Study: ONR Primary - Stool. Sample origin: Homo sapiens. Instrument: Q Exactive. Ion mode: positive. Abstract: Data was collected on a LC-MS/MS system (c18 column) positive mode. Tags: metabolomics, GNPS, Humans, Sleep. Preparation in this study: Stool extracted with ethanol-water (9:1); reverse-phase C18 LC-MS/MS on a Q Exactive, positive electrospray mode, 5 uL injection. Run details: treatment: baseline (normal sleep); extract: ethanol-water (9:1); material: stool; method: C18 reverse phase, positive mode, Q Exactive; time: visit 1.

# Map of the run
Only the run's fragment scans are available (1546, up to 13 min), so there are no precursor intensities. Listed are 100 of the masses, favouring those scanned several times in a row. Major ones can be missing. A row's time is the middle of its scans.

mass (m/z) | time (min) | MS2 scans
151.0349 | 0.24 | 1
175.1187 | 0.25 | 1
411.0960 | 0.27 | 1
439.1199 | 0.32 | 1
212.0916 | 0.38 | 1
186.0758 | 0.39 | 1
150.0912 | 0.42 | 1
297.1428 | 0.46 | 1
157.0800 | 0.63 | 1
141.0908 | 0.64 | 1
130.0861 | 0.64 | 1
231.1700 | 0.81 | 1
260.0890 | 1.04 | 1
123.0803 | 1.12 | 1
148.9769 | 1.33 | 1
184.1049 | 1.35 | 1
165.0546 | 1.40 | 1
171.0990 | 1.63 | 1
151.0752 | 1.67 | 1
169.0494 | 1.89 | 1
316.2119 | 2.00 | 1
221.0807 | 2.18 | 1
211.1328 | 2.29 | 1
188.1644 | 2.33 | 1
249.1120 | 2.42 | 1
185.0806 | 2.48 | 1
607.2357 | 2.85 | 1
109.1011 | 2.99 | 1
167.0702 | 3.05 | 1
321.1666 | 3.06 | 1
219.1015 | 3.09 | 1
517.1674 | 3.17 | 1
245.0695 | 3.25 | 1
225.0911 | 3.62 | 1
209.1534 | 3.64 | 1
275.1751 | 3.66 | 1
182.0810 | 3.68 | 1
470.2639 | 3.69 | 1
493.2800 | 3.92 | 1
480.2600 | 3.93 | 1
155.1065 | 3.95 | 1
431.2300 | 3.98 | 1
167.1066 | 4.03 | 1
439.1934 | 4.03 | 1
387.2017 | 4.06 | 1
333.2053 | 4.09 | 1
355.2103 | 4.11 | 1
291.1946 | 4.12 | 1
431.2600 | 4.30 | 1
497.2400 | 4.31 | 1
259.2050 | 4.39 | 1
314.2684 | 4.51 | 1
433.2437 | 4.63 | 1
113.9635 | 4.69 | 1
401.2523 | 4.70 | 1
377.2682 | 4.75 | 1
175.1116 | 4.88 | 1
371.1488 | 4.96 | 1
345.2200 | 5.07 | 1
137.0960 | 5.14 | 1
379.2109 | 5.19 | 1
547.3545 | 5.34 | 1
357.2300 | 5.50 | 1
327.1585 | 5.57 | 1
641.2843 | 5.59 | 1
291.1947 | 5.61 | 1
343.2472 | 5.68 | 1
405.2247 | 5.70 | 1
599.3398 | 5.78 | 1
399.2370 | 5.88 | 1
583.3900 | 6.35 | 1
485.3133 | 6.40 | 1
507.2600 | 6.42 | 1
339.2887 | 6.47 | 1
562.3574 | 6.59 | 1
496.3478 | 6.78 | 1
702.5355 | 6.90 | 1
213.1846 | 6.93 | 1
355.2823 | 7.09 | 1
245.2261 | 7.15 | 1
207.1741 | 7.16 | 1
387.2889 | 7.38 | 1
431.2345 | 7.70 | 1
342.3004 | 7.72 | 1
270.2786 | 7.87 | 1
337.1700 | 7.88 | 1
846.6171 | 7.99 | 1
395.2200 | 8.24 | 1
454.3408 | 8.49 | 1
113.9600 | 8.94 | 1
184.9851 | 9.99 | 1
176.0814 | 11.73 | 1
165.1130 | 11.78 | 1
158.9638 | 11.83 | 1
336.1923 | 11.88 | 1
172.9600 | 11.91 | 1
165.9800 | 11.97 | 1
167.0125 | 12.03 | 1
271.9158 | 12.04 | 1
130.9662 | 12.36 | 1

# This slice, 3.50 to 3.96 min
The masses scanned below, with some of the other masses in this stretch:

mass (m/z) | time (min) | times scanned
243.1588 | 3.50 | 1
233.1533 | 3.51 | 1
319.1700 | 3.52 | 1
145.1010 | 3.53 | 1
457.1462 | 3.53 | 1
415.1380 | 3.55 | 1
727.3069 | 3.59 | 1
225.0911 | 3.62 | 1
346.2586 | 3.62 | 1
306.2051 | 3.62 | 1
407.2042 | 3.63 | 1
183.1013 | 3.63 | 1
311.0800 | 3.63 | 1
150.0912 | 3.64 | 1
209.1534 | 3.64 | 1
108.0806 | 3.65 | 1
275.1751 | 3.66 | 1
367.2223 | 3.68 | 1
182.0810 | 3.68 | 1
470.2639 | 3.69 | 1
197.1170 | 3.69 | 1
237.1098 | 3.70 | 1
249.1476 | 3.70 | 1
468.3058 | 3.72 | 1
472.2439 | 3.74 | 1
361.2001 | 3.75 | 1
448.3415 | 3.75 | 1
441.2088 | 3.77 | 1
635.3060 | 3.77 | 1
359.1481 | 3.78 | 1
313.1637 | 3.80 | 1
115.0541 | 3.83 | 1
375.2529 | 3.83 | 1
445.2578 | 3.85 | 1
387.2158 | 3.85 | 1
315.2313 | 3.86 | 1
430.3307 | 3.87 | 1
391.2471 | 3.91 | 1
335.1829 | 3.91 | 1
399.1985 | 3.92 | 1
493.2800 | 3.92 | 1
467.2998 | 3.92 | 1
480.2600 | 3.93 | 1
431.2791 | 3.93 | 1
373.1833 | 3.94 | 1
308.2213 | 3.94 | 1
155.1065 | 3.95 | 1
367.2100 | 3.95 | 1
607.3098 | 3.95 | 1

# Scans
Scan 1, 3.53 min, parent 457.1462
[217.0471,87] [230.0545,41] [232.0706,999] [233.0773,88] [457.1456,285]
Likely formula C22H26O9 ([M+Na]+, ion C22H26NaO9+).
Annotated peaks: 217.0471 C10H10NaO4+; 232.0706 C11H13NaO4+•; 457.1456 precursor
Ranked candidates for C22H26O9 [M+Na]+: 0.12 COc1cc(C(=O)C(CO)Oc2c(OC)cc(C=CCO)cc2OC)cc(OC)c1O (in silico); 0.05 COc1cc(C(O)C(CO)Oc2c(OC)cc(C=CCO)cc2OC)cc2c1OCO2 (in silico); 0.83 other

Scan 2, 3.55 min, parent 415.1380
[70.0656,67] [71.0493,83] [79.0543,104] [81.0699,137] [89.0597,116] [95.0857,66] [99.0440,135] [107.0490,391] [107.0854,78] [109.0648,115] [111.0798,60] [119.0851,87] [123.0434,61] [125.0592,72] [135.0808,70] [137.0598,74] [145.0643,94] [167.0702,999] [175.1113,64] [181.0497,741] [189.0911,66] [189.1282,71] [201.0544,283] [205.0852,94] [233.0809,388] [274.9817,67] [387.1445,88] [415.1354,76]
Composition C22H23O8+; not identified further.
Annotated peaks: 71.0493 C4H7O+; 79.0543 C6H7+; 81.0699 C6H9+; 89.0597 C4H9O2+; 95.0857 C7H11+; 99.0440 C5H7O2+; 107.0490 C7H7O+; 107.0854 C8H11+; 109.0648 C7H9O+; 111.0798 C7H11O+; 119.0851 C9H11+; 123.0434 C7H7O2+; 125.0592 C7H9O2+; 135.0808 C9H11O+; 137.0598 C8H9O2+; 145.0643 C10H9O+; 167.0702 C9H11O3+; 175.1113 C12H15O+; 181.0497 C9H9O4+; 189.0911 C12H13O2+; 189.1282 C13H17O+; 201.0544 C12H9O3+; 205.0852 C12H13O3+; 233.0809 C13H13O4+; 387.1445 C21H23O7+ (loss of CO); 415.1354 precursor

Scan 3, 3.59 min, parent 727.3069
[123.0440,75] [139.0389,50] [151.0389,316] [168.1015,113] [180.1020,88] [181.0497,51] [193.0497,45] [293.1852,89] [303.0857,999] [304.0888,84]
Fragments with one fitting formula: 139.0389 C7H7O3+, 123.0440 C7H7O2+. Formula candidates: C37H47N2O13+ 0.15. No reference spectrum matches.

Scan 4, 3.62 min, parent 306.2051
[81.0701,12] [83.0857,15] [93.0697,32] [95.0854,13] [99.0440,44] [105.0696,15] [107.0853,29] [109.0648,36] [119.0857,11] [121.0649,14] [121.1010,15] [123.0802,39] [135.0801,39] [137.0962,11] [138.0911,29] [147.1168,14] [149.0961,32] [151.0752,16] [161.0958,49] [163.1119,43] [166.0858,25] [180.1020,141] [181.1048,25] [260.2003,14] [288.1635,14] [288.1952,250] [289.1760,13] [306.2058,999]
Composition C18H28NO3+; not identified further.
Annotated peaks: 81.0701 C6H9+; 83.0857 C6H11+; 93.0697 C7H9+; 95.0854 C7H11+; 99.0440 C5H7O2+; 105.0696 C8H9+; 107.0853 C8H11+; 109.0648 C7H9O+; 119.0857 C9H11+; 121.0649 C8H9O+; 121.1010 C9H13+; 123.0802 C8H11O+; 135.0801 C9H11O+; 137.0962 C9H13O+; 138.0911 C8H12NO+; 147.1168 C11H15+; 149.0961 C10H13O+; 151.0752 C9H11O2+; 161.0958 C11H13O+; 163.1119 C11H15O+; 166.0858 C9H12NO2+; 180.1020 C10H14NO2+; 260.2003 C17H26NO+ (loss of CH2O2); 288.1952 C18H26NO2+ (loss of H2O); 306.2058 precursor

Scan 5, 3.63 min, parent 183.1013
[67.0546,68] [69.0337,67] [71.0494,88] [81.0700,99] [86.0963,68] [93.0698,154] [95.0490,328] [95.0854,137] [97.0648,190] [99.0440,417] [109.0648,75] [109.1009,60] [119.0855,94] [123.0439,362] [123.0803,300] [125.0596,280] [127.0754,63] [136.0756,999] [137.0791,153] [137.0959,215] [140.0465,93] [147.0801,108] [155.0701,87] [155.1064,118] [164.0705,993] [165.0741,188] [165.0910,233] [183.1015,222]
Likely formula C10H14O3 ([M+H]+, ion C10H15O3+).
Annotated peaks: 67.0546 C5H7+; 69.0337 C4H5O+; 71.0494 C4H7O+; 81.0700 C6H9+; 93.0698 C7H9+ (loss of C3H6O3); 95.0490 C6H7O+ (loss of C4H8O2); 95.0854 C7H11+ (loss of C3H4O3); 97.0648 C6H9O+ (loss of C4H6O2); 99.0440 C5H7O2+ (loss of C5H8O); 109.0648 C7H9O+ (loss of C3H6O2); 109.1009 C8H13+ (loss of C2H2O3); 119.0855 C9H11+ (loss of CH2O2 + H2O); 123.0439 C7H7O2+ (loss of C3H8O); 123.0803 C8H11O+ (loss of C2H4O2); 125.0596 C7H9O2+ (loss of C3H6O); 127.0754 C7H11O2+ (loss of C3H4O); 137.0959 C9H13O+ (loss of CH2O2); 147.0801 C10H11O+ (loss of 2 H2O); 155.0701 C8H11O3+ (loss of C2H4); 155.1064 C9H15O2+ (loss of CO); 165.0910 C10H13O2+ (loss of H2O); 183.1015 precursor

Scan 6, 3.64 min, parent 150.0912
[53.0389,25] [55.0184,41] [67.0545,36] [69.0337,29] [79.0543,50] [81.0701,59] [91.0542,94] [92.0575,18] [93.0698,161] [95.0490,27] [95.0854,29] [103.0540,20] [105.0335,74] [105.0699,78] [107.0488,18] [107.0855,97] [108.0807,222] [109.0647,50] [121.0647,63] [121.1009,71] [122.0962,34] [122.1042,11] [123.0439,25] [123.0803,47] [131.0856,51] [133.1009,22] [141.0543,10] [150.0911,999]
Composition C9H12NO+; not identified further. May be an in-source fragment.
Annotated peaks: 53.0389 C4H5+ (loss of C5H7NO); 55.0184 C3H3O+ (loss of C6H9N); 67.0545 C5H7+ (loss of C4H5NO); 69.0337 C4H5O+ (loss of C5H7N); 79.0543 C6H7+ (loss of C3H5NO); 81.0701 C6H9+ (loss of C3H3NO); 91.0542 C7H7+ (loss of C2H5NO); 93.0698 C7H9+ (loss of C2H3NO); 95.0490 C6H7O+ (loss of C3H5N); 95.0854 C7H11+ (loss of C2HNO); 103.0540 C8H7+ (loss of CH5NO); 105.0335 C7H5O+ (loss of C2H7N); 105.0699 C8H9+ (loss of CH3NO); 107.0488 C7H7O+ (loss of C2H5N); 107.0855 C8H11+ (loss of HNCO); 108.0807 C7H10N+ (loss of C2H2O); 109.0647 C7H9O+ (loss of C2H3N); 121.0647 C8H9O+ (loss of CH3N); 122.0962 C8H12N+ (loss of CO); 123.0803 C8H11O+ (loss of HCN); 150.0911 precursor

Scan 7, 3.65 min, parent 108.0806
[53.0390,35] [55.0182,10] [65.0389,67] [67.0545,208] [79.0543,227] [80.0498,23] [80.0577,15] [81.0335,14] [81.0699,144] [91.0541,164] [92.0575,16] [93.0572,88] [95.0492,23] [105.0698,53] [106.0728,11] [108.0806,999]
Composition C7H10N+; not identified further.
Annotated peaks: 53.0390 C4H5+ (loss of C3H5N); 65.0389 C5H5+ (loss of C2H5N); 67.0545 C5H7+ (loss of C2H3N); 79.0543 C6H7+ (loss of CH3N); 80.0498 C5H6N+ (loss of C2H4); 81.0699 C6H9+ (loss of HCN); 91.0541 C7H7+ (loss of NH3); 93.0572 C6H7N+•; 108.0806 precursor

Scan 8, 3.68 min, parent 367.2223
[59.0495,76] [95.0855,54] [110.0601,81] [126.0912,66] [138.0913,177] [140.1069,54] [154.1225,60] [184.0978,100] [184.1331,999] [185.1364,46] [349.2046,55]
Fragments with one fitting formula: 154.1225 C9H16NO+, 140.1069 C8H14NO+, 138.0913 C8H12NO+, 126.0912 C7H12NO+, 110.0601 C6H8NO+, 95.0855 C7H11+, 59.0495 C3H7O+. Formula candidates: C19H31N2O5+ 0.45. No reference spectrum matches.

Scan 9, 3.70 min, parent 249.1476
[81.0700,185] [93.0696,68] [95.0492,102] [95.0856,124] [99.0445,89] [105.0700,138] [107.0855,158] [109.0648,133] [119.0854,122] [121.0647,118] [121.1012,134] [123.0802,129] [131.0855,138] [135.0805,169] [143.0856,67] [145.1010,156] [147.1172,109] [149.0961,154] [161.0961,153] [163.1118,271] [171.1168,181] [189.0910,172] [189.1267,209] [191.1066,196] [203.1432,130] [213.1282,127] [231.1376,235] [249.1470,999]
Level 2: Dihydroartemisinin | C15H24O5 | [M+H-2H2O]+ | CC1CCC2C(C)C(O)OC3OC4(C)CCC1C32OO4.
Annotated peaks: 81.0700 C6H9+; 93.0696 C7H9+; 95.0492 C6H7O+; 95.0856 C7H11+; 105.0700 C8H9+; 107.0855 C8H11+; 109.0648 C7H9O+; 119.0854 C9H11+; 121.0647 C8H9O+; 121.1012 C9H13+; 123.0802 C8H11O+; 131.0855 C10H11+; 135.0805 C9H11O+; 143.0856 C11H11+; 145.1010 C11H13+; 147.1172 C11H15+; 149.0961 C10H13O+; 161.0961 C11H13O+ (loss of C4H8O2); 163.1118 C11H15O+ (loss of C4H6O2); 171.1168 C13H15+ (loss of C2H6O3); 189.1267 C13H17O+ (loss of C2H4O2); 191.1066 C12H15O2+ (loss of C3H6O); 203.1432 C14H19O+ (loss of CH2O2); 213.1282 C15H17O+ (loss of 2 H2O); 231.1376 C15H19O2+ (loss of H2O); 249.1470 precursor

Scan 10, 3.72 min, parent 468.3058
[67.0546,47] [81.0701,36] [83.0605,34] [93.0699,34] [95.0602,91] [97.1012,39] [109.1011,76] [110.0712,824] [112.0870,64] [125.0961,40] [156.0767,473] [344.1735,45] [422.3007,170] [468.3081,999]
Likely formula C24H41N3O6 ([M+H]+, ion C24H42N3O6+).
Annotated peaks: 67.0546 C5H7+; 81.0701 C6H9+; 83.0605 C4H7N2+; 93.0699 C7H9+; 95.0602 C5H7N2+; 97.1012 C7H13+; 109.1011 C8H13+; 110.0712 C5H8N3+; 112.0870 C5H10N3+; 125.0961 C8H13O+; 156.0767 C6H10N3O2+; 422.3007 C23H40N3O4+ (loss of CH2O2); 468.3081 precursor

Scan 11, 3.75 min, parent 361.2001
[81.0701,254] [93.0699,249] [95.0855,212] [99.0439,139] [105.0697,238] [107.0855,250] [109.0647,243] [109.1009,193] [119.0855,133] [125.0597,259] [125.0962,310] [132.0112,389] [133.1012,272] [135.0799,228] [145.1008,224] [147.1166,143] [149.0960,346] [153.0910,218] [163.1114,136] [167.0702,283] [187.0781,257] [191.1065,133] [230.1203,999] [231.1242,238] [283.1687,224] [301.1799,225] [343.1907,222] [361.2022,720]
Precursor loses H2O to 343.1907, C2H4O2 to 301.1799. Fragments with one fitting formula: 163.1114 C11H15O+, 149.0960 C10H13O+, 147.1166 C11H15+, 145.1008 C11H13+, 133.1012 C10H13+, 125.0962 C8H13O+, 125.0597 C7H9O2+, 119.0855 C9H11+, 109.1009 C8H13+, 109.0647 C7H9O+, 107.0855 C8H11+, 105.0697 C8H9+, 99.0439 C5H7O2+, 95.0855 C7H11+, 93.0699 C7H9+, 81.0701 C6H9+. No formula scored well. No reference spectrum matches.

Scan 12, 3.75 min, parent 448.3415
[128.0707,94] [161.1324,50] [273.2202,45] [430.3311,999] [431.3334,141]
Composition C27H46NO4+; not identified further. Likely class: Steroids and steroid derivatives.
Annotated peaks: 128.0707 C6H10NO2+; 161.1324 C12H17+; 273.2202 C19H29O+; 430.3311 C27H44NO3+ (loss of H2O)

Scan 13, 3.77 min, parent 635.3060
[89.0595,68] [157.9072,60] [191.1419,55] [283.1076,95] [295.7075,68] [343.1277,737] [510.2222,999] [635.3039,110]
Likely formula C34H42N4O8 ([M+H]+, ion C34H43N4O8+).
Annotated peaks: 283.1076 C16H15N2O3+; 343.1277 C18H19N2O5+; 510.2222 C27H32N3O7+; 635.3039 precursor

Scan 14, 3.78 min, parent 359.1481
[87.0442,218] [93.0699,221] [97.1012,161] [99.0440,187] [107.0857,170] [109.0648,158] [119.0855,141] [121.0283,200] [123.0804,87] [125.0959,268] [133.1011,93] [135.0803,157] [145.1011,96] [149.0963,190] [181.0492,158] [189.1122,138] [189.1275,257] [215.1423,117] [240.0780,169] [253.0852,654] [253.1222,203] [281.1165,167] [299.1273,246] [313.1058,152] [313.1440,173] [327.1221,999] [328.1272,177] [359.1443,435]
Composition C20H23O6+; not identified further.
Annotated peaks: 87.0442 C4H7O2+; 93.0699 C7H9+; 97.1012 C7H13+; 99.0440 C5H7O2+; 107.0857 C8H11+; 109.0648 C7H9O+; 119.0855 C9H11+; 121.0283 C7H5O2+; 123.0804 C8H11O+; 125.0959 C8H13O+; 133.1011 C10H13+; 135.0803 C9H11O+; 145.1011 C11H13+; 149.0963 C10H13O+; 181.0492 C9H9O4+; 189.1122 C9H17O4+; 189.1275 C13H17O+; 215.1423 C15H19O+; 240.0780 C15H12O3+•; 253.0852 C16H13O3+; 253.1222 C17H17O2+; 281.1165 C18H17O3+ (loss of C2H6O3); 299.1273 C18H19O4+ (loss of C2H4O2); 313.1440 C19H21O4+ (loss of CH2O2); 327.1221 C19H19O5+ (loss of CH4O)

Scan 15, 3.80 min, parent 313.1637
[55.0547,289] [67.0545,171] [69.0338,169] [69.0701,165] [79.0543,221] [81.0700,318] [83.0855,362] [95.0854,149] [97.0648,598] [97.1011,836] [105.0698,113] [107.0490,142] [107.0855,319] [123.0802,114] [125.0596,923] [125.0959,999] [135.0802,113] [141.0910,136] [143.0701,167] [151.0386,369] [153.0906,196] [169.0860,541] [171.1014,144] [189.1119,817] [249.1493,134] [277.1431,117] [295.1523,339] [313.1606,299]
Composition C16H25O6+; not identified further.
Annotated peaks: 55.0547 C4H7+; 67.0545 C5H7+; 69.0338 C4H5O+; 69.0701 C5H9+; 79.0543 C6H7+; 81.0700 C6H9+; 83.0855 C6H11+; 95.0854 C7H11+; 97.0648 C6H9O+; 97.1011 C7H13+; 105.0698 C8H9+; 107.0490 C7H7O+; 107.0855 C8H11+; 123.0802 C8H11O+; 125.0596 C7H9O2+; 125.0959 C8H13O+; 135.0802 C9H11O+; 141.0910 C8H13O2+; 143.0701 C7H11O3+; 151.0386 C8H7O3+; 153.0906 C9H13O2+; 169.0860 C9H13O3+; 171.1014 C9H15O3+; 189.1119 C9H17O4+; 249.1493 C15H21O3+ (loss of CH2O2 + H2O); 277.1431 C16H21O4+ (loss of 2 H2O)

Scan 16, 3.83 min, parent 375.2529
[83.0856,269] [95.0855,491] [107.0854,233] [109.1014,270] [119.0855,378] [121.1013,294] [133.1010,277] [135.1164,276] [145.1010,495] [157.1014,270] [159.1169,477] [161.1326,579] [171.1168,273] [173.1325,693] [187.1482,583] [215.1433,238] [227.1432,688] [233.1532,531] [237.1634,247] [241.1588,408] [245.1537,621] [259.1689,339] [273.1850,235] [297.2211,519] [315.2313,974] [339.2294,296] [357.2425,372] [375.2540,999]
Composition C23H35O4+; not identified further.
Annotated peaks: 83.0856 C6H11+; 95.0855 C7H11+; 107.0854 C8H11+; 109.1014 C8H13+; 119.0855 C9H11+; 121.1013 C9H13+; 133.1010 C10H13+; 135.1164 C10H15+; 145.1010 C11H13+; 157.1014 C12H13+; 159.1169 C12H15+; 161.1326 C12H17+; 171.1168 C13H15+; 173.1325 C13H17+; 187.1482 C14H19+; 215.1433 C15H19O+; 227.1432 C16H19O+; 233.1532 C15H21O2+; 241.1588 C17H21O+; 245.1537 C16H21O2+; 259.1689 C17H23O2+; 273.1850 C18H25O2+; 297.2211 C21H29O+ (loss of C2H6O3); 315.2313 C21H31O2+ (loss of C2H4O2); 357.2425 C23H33O3+ (loss of H2O); 375.2540 precursor

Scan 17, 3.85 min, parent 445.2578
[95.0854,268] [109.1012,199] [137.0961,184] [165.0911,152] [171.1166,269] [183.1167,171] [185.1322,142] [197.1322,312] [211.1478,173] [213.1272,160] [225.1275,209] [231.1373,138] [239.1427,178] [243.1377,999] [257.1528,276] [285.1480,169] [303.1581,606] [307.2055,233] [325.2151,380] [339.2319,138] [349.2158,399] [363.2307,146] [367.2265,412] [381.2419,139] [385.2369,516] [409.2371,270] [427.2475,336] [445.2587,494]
Composition C26H37O6+; not identified further.
Annotated peaks: 95.0854 C7H11+; 109.1012 C8H13+; 137.0961 C9H13O+; 165.0911 C10H13O2+; 171.1166 C13H15+; 183.1167 C14H15+; 185.1322 C14H17+; 197.1322 C15H17+; 211.1478 C16H19+; 213.1272 C15H17O+; 225.1275 C16H17O+; 231.1373 C15H19O2+; 239.1427 C17H19O+; 243.1377 C16H19O2+; 257.1528 C17H21O2+; 285.1480 C18H21O3+; 303.1581 C18H23O4+; 307.2055 C22H27O+; 325.2151 C22H29O2+; 339.2319 C23H31O2+; 349.2158 C24H29O2+; 363.2307 C25H31O2+; 367.2265 C24H31O3+ (loss of C2H6O3); 381.2419 C25H33O3+ (loss of CH2O2 + H2O); 385.2369 C24H33O4+ (loss of C2H4O2); 409.2371 C26H33O4+ (loss of 2 H2O); 427.2475 C26H35O5+ (loss of H2O); 445.2587 precursor

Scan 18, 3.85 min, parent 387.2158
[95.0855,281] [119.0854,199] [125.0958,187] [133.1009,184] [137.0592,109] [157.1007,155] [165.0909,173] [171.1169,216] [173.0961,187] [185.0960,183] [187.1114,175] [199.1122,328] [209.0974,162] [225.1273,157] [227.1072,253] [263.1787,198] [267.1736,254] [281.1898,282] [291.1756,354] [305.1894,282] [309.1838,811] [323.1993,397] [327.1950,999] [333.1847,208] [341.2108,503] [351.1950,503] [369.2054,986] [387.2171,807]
Composition C23H31O5+; not identified further.
Annotated peaks: 95.0855 C7H11+; 119.0854 C9H11+; 125.0958 C8H13O+; 133.1009 C10H13+; 137.0592 C8H9O2+; 157.1007 C12H13+; 165.0909 C10H13O2+; 171.1169 C13H15+; 173.0961 C12H13O+; 185.0960 C13H13O+; 187.1114 C13H15O+; 199.1122 C14H15O+; 225.1273 C16H17O+; 227.1072 C15H15O2+; 263.1787 C20H23+; 267.1736 C19H23O+; 281.1898 C20H25O+; 305.1894 C22H25O+; 309.1838 C21H25O2+ (loss of C2H6O3); 323.1993 C22H27O2+ (loss of CH2O2 + H2O); 327.1950 C21H27O3+ (loss of C2H4O2); 333.1847 C23H25O2+ (loss of 3 H2O); 341.2108 C22H29O3+ (loss of CH2O2); 351.1950 C23H27O3+ (loss of 2 H2O); 369.2054 C23H29O4+ (loss of H2O); 387.2171 precursor

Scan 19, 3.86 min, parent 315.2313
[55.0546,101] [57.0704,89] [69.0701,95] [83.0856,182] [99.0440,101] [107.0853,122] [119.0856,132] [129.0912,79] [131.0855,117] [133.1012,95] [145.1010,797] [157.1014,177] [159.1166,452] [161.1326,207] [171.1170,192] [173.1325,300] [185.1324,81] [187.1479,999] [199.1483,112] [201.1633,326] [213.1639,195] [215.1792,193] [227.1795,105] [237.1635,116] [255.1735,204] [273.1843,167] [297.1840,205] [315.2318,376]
Composition C21H31O2+; not identified further.
Annotated peaks: 55.0546 C4H7+; 57.0704 C4H9+; 69.0701 C5H9+; 83.0856 C6H11+; 99.0440 C5H7O2+; 107.0853 C8H11+; 119.0856 C9H11+; 129.0912 C7H13O2+; 131.0855 C10H11+; 133.1012 C10H13+; 145.1010 C11H13+; 157.1014 C12H13+; 159.1166 C12H15+; 161.1326 C12H17+; 171.1170 C13H15+; 173.1325 C13H17+; 185.1324 C14H17+; 187.1479 C14H19+; 199.1483 C15H19+; 201.1633 C15H21+; 213.1639 C16H21+; 215.1792 C16H23+; 227.1795 C17H23+ (loss of C4H8O2); 237.1635 C18H21+; 255.1735 C18H23O+ (loss of C3H8O); 273.1843 C18H25O2+ (loss of C3H6); 315.2318 precursor

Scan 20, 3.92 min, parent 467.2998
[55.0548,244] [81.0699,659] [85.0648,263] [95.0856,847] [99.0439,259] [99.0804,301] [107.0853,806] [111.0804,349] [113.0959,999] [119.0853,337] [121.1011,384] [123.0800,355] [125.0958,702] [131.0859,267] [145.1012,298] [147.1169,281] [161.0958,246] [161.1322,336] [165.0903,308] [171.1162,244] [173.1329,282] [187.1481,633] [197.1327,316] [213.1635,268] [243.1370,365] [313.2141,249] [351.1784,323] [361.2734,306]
Composition C26H43O7+; not identified further.
Annotated peaks: 55.0548 C4H7+; 81.0699 C6H9+; 85.0648 C5H9O+; 95.0856 C7H11+; 99.0439 C5H7O2+; 99.0804 C6H11O+; 107.0853 C8H11+; 111.0804 C7H11O+; 113.0959 C7H13O+; 119.0853 C9H11+; 121.1011 C9H13+; 123.0800 C8H11O+; 125.0958 C8H13O+; 131.0859 C10H11+; 145.1012 C11H13+; 147.1169 C11H15+; 161.0958 C11H13O+; 161.1322 C12H17+; 165.0903 C10H13O2+; 171.1162 C13H15+; 173.1329 C13H17+; 187.1481 C14H19+; 197.1327 C15H17+; 213.1635 C16H21+; 243.1370 C16H19O2+; 361.2734 C23H37O3+

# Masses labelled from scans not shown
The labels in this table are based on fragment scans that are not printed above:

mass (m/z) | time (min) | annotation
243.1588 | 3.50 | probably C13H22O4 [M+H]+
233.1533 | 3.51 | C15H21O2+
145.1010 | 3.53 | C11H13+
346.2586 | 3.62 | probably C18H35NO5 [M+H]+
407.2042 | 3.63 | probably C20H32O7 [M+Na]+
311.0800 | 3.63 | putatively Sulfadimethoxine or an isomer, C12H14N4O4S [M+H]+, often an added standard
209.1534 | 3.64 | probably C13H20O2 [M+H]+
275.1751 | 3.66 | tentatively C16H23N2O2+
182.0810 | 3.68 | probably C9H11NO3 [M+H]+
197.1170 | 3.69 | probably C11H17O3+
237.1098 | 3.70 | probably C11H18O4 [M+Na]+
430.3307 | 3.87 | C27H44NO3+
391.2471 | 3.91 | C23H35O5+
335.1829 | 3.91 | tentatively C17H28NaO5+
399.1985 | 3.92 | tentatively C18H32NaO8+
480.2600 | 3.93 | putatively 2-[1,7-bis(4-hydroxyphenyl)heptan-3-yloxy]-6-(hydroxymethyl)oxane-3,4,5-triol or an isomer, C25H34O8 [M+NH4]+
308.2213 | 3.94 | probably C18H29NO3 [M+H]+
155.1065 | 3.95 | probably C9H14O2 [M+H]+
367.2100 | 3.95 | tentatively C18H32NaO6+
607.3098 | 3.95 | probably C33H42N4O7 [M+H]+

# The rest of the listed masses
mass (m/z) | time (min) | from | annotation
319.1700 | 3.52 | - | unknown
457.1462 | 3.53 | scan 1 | probably C22H26O9 [M+Na]+
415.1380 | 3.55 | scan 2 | C22H23O8+
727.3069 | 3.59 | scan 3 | unknown
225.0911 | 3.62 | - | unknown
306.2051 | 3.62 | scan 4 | C18H28NO3+
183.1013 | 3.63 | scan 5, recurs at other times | probably C10H14O3 [M+H]+ (perhaps background, or a peak's tail)
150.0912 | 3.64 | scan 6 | C9H12NO+
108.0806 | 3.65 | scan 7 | C7H10N+
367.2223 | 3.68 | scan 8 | unknown
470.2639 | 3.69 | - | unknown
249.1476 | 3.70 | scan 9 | putatively Dihydroartemisinin, C15H24O5 [M+H-2H2O]+
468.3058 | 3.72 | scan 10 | probably C24H41N3O6 [M+H]+
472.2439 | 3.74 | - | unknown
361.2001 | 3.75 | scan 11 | unknown
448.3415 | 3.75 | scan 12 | C27H46NO4+
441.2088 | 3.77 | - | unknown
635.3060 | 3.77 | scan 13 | probably C34H42N4O8 [M+H]+
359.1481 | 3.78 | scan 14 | C20H23O6+
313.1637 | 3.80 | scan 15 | C16H25O6+
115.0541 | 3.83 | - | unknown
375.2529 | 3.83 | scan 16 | C23H35O4+
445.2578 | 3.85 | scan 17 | C26H37O6+
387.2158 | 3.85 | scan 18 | C23H31O5+
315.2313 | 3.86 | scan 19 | C21H31O2+
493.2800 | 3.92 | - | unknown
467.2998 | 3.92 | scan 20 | C26H43O7+
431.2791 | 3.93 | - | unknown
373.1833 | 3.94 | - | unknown